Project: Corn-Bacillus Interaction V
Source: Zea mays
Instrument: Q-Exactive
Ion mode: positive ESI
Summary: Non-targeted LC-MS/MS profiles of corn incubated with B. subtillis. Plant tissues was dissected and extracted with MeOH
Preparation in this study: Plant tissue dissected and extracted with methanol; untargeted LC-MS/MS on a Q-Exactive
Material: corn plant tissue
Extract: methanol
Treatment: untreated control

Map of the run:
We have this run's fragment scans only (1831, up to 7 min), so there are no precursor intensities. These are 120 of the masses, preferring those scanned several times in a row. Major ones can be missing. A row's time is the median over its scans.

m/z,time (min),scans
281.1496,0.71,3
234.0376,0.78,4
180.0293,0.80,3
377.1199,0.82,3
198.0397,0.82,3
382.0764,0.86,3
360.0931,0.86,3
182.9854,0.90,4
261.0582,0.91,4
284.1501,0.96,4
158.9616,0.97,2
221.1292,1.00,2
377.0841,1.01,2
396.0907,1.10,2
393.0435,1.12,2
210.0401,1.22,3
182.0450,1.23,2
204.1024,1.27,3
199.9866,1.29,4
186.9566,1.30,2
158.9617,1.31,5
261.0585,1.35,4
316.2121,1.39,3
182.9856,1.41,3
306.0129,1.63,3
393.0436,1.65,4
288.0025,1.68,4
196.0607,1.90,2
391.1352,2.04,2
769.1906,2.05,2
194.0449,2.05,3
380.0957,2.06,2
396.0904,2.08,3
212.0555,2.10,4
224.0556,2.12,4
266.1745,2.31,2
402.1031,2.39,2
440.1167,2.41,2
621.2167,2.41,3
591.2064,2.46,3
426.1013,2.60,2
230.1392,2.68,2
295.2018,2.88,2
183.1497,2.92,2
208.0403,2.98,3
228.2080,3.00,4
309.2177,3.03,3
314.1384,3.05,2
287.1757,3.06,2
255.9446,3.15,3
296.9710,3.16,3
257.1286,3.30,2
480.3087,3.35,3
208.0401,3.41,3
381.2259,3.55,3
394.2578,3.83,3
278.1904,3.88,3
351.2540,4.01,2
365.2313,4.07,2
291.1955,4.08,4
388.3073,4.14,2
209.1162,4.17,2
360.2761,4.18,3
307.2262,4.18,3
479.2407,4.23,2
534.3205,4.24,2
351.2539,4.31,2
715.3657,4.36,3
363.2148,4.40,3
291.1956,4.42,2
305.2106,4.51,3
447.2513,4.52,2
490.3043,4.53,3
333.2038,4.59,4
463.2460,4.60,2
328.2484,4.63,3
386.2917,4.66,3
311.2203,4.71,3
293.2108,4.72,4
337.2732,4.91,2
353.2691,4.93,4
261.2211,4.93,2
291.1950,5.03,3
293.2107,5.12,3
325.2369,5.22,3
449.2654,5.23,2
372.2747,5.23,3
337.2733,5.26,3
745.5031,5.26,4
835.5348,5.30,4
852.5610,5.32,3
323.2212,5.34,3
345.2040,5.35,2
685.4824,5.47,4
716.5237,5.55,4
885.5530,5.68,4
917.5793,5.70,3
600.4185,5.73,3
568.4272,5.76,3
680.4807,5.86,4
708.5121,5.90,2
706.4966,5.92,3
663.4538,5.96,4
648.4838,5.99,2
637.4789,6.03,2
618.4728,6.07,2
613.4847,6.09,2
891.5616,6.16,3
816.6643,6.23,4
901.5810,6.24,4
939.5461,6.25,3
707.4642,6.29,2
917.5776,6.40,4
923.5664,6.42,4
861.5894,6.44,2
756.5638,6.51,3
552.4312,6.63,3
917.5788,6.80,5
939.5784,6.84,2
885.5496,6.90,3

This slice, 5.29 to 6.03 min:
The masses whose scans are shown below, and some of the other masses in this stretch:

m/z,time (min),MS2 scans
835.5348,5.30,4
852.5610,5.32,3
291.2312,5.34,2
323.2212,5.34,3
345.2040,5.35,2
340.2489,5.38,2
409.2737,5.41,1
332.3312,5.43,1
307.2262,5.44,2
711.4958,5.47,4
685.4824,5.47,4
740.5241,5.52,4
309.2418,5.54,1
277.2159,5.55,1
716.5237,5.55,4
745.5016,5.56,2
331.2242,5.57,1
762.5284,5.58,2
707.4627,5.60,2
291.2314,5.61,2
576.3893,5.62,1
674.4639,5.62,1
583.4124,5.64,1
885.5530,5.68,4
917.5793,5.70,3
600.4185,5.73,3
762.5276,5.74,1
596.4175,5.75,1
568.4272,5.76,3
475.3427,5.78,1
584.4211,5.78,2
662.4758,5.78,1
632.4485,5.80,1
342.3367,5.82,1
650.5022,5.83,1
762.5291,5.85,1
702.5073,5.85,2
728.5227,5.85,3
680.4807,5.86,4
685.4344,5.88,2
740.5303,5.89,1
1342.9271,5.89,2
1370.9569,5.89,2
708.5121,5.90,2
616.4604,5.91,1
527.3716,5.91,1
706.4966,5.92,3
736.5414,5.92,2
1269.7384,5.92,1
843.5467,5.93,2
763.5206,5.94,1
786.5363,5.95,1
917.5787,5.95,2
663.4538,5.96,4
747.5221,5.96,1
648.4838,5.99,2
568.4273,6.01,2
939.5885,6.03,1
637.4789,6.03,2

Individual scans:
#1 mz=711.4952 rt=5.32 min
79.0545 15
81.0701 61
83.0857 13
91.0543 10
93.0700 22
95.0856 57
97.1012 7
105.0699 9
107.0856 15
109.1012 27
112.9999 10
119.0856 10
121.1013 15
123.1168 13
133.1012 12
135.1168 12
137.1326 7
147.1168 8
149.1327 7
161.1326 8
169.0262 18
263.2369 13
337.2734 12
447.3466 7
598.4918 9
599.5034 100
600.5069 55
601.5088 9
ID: Tentatively CCCCCC=CCC=CCCCCCCCC(=O)OCC(COP(=O)(O)OC)OC(=O)CCCCCCCC=CCC=CCCCCC or a related isomer (C40H71O8P, [M+H]+). Class: Glycerophospholipids.

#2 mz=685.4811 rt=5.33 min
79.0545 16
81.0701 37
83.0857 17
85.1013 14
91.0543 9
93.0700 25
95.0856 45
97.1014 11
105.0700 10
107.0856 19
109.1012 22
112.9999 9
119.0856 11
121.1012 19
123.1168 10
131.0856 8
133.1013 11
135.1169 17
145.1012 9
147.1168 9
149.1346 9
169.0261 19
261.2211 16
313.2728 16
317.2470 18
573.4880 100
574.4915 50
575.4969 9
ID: Tentatively CCC=CCC=CCC=CCCCCCCCC(=O)OC(COC(=O)CCCCCCCCCCCCCCC)COP(=O)(O)OC or a related isomer (C38H69O8P, [M+H]+).

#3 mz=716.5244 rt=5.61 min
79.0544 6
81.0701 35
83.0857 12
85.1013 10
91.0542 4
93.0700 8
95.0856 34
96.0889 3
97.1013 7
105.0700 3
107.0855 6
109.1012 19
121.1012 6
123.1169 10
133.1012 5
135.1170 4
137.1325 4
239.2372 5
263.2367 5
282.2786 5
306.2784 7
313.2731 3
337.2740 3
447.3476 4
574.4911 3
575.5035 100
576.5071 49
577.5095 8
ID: phosphatidylethanolamine; PE 34:2; C39H74NO8P; [M+H]+.

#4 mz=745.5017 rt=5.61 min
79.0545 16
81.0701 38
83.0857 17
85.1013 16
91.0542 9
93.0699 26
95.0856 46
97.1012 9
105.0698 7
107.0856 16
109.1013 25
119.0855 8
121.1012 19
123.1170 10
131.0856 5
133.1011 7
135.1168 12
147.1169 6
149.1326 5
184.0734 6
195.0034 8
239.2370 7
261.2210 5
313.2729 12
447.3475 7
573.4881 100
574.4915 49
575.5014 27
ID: C40H74O10P+; most likely C40H73O10P as [M+H]+. No structure assigned. Class: Glycerophospholipids.

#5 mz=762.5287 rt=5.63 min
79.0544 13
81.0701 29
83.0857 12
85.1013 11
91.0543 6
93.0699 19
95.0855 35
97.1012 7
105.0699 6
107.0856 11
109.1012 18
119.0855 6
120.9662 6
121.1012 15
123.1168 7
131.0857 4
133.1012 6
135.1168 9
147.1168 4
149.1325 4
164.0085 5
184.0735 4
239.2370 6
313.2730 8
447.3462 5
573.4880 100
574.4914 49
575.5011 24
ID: Assigned ions: 573.4880 C37H65O4+, 95.0855 C7H11+. Level 3: PG 34:3 | C40H73O10P | [M+NH4]+.

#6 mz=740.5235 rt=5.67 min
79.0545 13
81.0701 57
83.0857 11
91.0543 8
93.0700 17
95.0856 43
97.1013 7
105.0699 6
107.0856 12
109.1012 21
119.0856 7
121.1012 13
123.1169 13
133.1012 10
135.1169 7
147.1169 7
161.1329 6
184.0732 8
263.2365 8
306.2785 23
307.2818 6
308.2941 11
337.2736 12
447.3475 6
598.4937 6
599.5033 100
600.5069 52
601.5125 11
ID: Peaks explained: 599.5033 C39H67O4+, 306.2785 C20H36NO+, 109.1012 C8H13+, 95.0856 C7H11+, 93.0700 C7H9+, 81.0701 C6H9+. The ion is C41H75NO8P+. Class: Glycerophospholipids.

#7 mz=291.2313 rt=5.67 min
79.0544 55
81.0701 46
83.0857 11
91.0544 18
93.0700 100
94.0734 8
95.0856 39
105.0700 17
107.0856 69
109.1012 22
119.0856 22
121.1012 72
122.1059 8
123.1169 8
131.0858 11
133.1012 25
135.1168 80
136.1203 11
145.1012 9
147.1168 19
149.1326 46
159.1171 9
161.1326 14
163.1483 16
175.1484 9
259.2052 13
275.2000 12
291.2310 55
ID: The ion is C19H31O2+. Class: Fatty Acyls.

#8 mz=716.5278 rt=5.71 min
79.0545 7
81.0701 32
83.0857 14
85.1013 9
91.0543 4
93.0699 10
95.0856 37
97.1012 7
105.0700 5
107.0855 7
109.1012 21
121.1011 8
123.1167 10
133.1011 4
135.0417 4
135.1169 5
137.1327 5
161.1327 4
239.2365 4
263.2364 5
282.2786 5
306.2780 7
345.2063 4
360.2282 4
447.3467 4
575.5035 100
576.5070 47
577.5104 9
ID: The ion is C39H75NO8P+. Class: Glycerophospholipids.

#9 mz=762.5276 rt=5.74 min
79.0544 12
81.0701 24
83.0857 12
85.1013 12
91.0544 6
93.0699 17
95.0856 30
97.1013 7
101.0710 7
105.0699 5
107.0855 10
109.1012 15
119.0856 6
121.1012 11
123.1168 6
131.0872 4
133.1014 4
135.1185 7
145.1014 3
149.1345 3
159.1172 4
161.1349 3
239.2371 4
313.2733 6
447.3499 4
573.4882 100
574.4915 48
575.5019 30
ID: [M+NH4]+ of PG 34:3, C40H73O10P (rule-based lipid annotation).

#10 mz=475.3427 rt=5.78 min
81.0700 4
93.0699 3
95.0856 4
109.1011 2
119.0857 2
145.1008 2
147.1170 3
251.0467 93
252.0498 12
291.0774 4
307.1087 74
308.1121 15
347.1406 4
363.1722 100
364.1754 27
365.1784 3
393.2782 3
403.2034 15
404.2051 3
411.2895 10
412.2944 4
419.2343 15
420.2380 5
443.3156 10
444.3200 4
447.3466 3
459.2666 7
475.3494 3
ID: Mass differences fit CH4O to 443.3156. Best ion formula, uncertain: C29H47O5+. This spectrum alone may not be enough to confirm it. Much of the strong signal is not assigned to this ion.

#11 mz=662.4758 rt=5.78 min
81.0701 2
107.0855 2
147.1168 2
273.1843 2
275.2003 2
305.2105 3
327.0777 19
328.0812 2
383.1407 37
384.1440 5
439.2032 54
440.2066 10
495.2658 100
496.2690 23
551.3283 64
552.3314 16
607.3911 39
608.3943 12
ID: Best ion formula, uncertain: C42H65NO3P+. This ion alone may not settle the call. Much of the strong signal is not assigned to this ion.

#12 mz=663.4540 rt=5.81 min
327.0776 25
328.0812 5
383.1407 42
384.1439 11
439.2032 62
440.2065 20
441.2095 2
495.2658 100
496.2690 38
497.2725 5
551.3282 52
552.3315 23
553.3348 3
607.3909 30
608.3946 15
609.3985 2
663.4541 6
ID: Assigned product ions: 551.3282 C34H48O4P+, 495.2658 C30H40O4P+, 439.2032 C26H32O4P+. Level 2: Tris(2,4-di-tert-butylphenyl)phosphate | C42H63O4P | [M+H]+ | CC(C)(C)c1ccc(OP(=O)(Oc2ccc(C(C)(C)C)cc2C(C)(C)C)Oc2ccc(C(C)(C)C)cc2C(C)(C)C)c(C(C)(C)C)c1. Compound class: Organic acids and derivatives / Organic phosphoric acids and derivatives.

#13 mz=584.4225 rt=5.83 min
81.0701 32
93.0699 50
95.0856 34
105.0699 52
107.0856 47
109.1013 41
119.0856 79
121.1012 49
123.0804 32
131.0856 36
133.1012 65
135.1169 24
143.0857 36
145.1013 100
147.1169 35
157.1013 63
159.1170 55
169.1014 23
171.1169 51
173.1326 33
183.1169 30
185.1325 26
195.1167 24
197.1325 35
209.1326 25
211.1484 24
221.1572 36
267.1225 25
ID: Fragments with one fitting formula: 159.1170 C12H15+, 157.1013 C12H13+, 145.1013 C11H13+, 133.1012 C10H13+, 119.0856 C9H11+.

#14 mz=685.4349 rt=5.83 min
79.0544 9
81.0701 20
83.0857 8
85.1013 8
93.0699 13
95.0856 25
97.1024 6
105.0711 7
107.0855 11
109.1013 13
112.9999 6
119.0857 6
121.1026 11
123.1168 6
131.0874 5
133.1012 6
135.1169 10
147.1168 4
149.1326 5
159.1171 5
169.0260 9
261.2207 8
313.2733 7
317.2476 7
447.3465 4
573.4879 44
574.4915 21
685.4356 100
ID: Comes out with scan 12, and together they fit one molecule, C42H63O4P, as [M+H]+ there and [M+Na]+ here. That would make the ion C42H63NaO4P+.

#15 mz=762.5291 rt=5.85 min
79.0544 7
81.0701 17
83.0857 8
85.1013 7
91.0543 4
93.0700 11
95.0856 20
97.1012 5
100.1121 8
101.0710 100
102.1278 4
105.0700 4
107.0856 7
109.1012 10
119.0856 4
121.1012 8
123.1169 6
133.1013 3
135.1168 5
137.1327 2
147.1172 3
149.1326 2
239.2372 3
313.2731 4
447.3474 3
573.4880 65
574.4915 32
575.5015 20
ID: Level 3: PG 34:3 | C40H73O10P | [M+NH4]+.

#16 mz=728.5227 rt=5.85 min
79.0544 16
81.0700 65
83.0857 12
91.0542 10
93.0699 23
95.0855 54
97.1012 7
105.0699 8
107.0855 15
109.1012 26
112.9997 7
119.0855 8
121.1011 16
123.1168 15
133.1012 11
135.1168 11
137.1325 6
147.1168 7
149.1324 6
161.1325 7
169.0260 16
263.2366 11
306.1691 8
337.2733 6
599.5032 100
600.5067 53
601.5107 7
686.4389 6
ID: Assigned product ions: 599.5032 C39H67O4+, 121.1011 C9H13+, 109.1012 C8H13+, 95.0855 C7H11+, 93.0699 C7H9+, 81.0700 C6H9+. [M+NH4]+ of C40H71O8P; probably CCCCCC=CCC=CCCCCCCCC(=O)OCC(COP(=O)(O)OC)OC(=O)CCCCCCCC=CCC=CCCCCC or a near isomer.

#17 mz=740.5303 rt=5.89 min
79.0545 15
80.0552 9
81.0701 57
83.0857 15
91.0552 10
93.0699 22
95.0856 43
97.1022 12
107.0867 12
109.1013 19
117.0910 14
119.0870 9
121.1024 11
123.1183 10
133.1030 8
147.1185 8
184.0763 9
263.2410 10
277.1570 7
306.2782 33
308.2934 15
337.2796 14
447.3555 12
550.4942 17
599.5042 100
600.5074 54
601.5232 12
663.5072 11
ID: Assigned ions: 600.5074 C35H71NO4P+, 599.5042 C39H67O4+, 95.0856 C7H11+, 81.0701 C6H9+. The ion is C41H75NO8P+. Class: Glycerophospholipids.

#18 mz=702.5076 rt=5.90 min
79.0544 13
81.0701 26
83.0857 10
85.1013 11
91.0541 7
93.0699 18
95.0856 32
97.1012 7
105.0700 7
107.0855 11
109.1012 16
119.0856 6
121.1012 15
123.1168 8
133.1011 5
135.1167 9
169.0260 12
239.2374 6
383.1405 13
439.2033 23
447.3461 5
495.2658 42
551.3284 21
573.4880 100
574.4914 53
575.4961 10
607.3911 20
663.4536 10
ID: Best ion formula, uncertain: C38H73NO8P+.
Ranked candidates for C38H69O8P [M+NH4]+:
CCC=CCC=CCC=CCCCCCCCC(=O)OC(COC(=O)CCCCCCCCCCCCCCC)COP(=O)(O)OC 13%
not listed 87%

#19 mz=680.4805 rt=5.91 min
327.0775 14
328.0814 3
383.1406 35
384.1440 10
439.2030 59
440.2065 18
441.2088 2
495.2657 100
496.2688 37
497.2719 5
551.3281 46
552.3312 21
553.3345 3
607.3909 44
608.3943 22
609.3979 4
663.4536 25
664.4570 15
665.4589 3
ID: Mass differences fit NH3 to 663.4536. Fragments: 551.3281 C34H48O4P+, 495.2657 C30H40O4P+, 439.2030 C26H32O4P+. [M+NH4]+ of C42H63O4P, probably Tris(2,4-di-tert-butylphenyl)phosphate, CC(C)(C)c1ccc(OP(=O)(Oc2ccc(C(C)(C)C)cc2C(C)(C)C)Oc2ccc(C(C)(C)C)cc2C(C)(C)C)c(C(C)(C)C)c1. Class: Organic phosphoric acids and derivatives.
Ranked candidates for C42H63O4P [M+NH4]+:
Tris(2,4-di-tert-butylphenyl)phosphate, CC(C)(C)c1ccc(OP(=O)(Oc2ccc(C(C)(C)C)cc2C(C)(C)C)Oc2ccc(C(C)(C)C)cc2C(C)(C)C)c(C(C)(C)C)c1 86%
not listed 14%

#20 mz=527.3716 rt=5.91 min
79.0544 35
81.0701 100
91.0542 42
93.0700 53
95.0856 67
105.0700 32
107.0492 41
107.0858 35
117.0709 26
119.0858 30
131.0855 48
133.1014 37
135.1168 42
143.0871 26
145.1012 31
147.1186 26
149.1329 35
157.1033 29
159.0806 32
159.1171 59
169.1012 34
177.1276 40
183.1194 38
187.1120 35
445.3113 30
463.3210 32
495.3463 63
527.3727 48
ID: The ion is C33H51O5+.

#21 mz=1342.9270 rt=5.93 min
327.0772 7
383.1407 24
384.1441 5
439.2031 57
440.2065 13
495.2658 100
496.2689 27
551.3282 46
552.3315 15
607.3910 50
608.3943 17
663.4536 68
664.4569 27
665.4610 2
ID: Comes out with scan 12, and together they fit one molecule, C42H63O4P, as [M+H]+ there and [2M+NH4]+ here. That would make the ion C84H130NO8P2+.

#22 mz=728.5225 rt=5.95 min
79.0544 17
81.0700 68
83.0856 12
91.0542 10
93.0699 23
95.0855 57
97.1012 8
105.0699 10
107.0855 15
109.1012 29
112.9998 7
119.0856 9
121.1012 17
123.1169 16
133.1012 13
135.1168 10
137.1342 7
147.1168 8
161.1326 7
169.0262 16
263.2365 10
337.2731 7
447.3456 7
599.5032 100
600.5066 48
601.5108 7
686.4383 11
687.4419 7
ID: [M+NH4]+ of C40H71O8P; probably CCCCCC=CCC=CCCCCCCCC(=O)OCC(COP(=O)(O)OC)OC(=O)CCCCCCCC=CCC=CCCCCC or a near isomer.

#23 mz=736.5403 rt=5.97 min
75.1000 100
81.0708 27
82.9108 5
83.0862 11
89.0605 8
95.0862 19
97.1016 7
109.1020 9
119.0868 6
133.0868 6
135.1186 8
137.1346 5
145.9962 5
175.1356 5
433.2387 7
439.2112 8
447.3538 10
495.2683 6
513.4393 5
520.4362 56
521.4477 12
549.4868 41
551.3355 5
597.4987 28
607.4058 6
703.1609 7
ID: Fragments with one fitting formula: 109.1020 C8H13+, 95.0862 C7H11+, 89.0605 C4H9O2+, 83.0862 C6H11+, 81.0708 C6H9+.

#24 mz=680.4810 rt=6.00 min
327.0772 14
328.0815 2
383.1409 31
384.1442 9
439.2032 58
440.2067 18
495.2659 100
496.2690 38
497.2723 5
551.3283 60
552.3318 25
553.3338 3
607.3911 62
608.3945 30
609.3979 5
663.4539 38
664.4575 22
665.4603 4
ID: Mass differences fit NH3 to 663.4539. Fragment formulas: 607.3911 C38H56O4P+, 551.3283 C34H48O4P+, 495.2659 C30H40O4P+. [M+NH4]+ of C42H63O4P, probably Tris(2,4-di-tert-butylphenyl)phosphate, CC(C)(C)c1ccc(OP(=O)(Oc2ccc(C(C)(C)C)cc2C(C)(C)C)Oc2ccc(C(C)(C)C)cc2C(C)(C)C)c(C(C)(C)C)c1. Class: Organic phosphoric acids and derivatives.
Ranked candidates for C42H63O4P [M+NH4]+:
Tris(2,4-di-tert-butylphenyl)phosphate, CC(C)(C)c1ccc(OP(=O)(Oc2ccc(C(C)(C)C)cc2C(C)(C)C)Oc2ccc(C(C)(C)C)cc2C(C)(C)C)c(C(C)(C)C)c1 86%
not listed 14%

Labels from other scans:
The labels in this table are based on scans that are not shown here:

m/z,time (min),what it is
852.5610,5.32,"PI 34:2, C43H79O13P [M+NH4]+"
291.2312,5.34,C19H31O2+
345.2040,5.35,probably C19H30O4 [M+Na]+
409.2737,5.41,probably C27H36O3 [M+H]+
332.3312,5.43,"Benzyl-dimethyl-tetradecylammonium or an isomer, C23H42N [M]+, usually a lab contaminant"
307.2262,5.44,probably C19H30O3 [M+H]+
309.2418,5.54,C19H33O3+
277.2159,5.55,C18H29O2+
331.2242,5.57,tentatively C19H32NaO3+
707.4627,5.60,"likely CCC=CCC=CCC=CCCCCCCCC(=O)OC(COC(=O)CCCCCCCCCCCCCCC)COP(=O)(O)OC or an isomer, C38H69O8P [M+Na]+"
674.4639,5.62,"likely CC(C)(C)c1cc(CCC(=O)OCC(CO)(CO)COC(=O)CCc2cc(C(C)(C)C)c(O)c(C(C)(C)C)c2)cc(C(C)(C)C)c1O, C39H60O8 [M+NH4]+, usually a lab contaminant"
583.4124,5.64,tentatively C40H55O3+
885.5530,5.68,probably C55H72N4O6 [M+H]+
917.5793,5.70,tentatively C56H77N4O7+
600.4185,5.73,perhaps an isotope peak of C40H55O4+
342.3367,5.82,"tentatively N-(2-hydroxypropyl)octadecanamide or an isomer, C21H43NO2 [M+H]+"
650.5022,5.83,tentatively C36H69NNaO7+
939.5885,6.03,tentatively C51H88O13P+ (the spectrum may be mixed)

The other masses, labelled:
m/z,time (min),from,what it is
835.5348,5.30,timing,probably [M+H]+ of the molecule that gives 852.5610 (PI 34:2)
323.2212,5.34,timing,probably [M+H]+ of the molecule that gives 345.2040 (C19H30O4)
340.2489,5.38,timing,probably [M+NH4]+ of the molecule that gives 345.2040 (C19H30O4)
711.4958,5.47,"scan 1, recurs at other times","tentatively CCCCCC=CCC=CCCCCCCCC(=O)OCC(COP(=O)(O)OC)OC(=O)CCCCCCCC=CCC=CCCCCC or an isomer, C40H71O8P [M+H]+ (perhaps background, or a peak's tail)"
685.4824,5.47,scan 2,"tentatively CCC=CCC=CCC=CCCCCCCCC(=O)OC(COC(=O)CCCCCCCCCCCCCCC)COP(=O)(O)OC or an isomer, C38H69O8P [M+H]+"
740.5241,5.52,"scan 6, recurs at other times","C41H75NO8P+ (perhaps background, or a peak's tail)"
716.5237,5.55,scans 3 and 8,"PE 34:2, C39H74NO8P [M+H]+"
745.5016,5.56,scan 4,probably C40H73O10P [M+H]+
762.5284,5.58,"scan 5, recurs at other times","PG 34:3 or its isomer BMP, C40H73O10P [M+NH4]+ (perhaps background, or a peak's tail)"
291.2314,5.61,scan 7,C19H31O2+
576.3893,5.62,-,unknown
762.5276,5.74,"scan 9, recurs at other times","PG 34:3 or its isomer BMP, C40H73O10P [M+NH4]+ (perhaps background, or a peak's tail)"
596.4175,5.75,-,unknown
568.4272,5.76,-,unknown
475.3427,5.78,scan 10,tentatively C29H47O5+ (the spectrum may be mixed)
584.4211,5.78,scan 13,unknown
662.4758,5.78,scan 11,tentatively C42H65NO3P+ (the spectrum may be mixed)
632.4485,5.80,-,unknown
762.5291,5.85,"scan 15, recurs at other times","PG 34:3 or its isomer BMP, C40H73O10P [M+NH4]+ (perhaps background, or a peak's tail)"
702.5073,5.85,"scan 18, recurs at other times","tentatively C38H73NO8P+ (perhaps background, or a peak's tail)"
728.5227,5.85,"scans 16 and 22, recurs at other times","likely CCCCCC=CCC=CCCCCCCCC(=O)OCC(COP(=O)(O)OC)OC(=O)CCCCCCCC=CCC=CCCCCC or an isomer, C40H71O8P [M+NH4]+ (perhaps background, or a peak's tail)"
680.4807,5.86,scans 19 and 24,"likely Tris(2,4-di-tert-butylphenyl)phosphate, C42H63O4P [M+NH4]+, usually a lab contaminant"
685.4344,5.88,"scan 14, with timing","probably [M+Na]+ of the molecule that gives 663.4538 (putatively Tris(2,4-di-tert-butylphenyl)phosphate), usually a lab contaminant"
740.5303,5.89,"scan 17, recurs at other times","C41H75NO8P+ (perhaps background, or a peak's tail)"
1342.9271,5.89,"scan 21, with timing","probably [2M+NH4]+ of the molecule that gives 663.4538 (putatively Tris(2,4-di-tert-butylphenyl)phosphate), usually a lab contaminant"
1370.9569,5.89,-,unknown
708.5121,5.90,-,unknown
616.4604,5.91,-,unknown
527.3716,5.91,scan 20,C33H51O5+
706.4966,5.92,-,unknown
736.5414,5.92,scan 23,unknown
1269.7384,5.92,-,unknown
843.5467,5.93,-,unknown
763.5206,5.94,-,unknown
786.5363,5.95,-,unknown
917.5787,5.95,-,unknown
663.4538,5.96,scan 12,"putatively Tris(2,4-di-tert-butylphenyl)phosphate, C42H63O4P [M+H]+, usually a lab contaminant"
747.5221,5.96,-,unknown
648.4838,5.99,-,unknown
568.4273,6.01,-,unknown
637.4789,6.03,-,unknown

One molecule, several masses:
- At 5.32 min, 2 masses probably come from one molecule, PI 34:2 (C43H79O13P): 852.5610 [M+NH4]+ and 835.5348 [M+H]+.
- At 5.35 min, 3 masses probably come from one molecule, C19H30O4: 345.2040 [M+Na]+, 323.2212 [M+H]+ and 340.2489 [M+NH4]+.
- At 5.96 min, 3 masses probably come from one molecule, putatively Tris(2,4-di-tert-butylphenyl)phosphate (C42H63O4P), usually a lab contaminant: 663.4538 [M+H]+, 685.4344 [M+Na]+ and 1342.9271 [2M+NH4]+.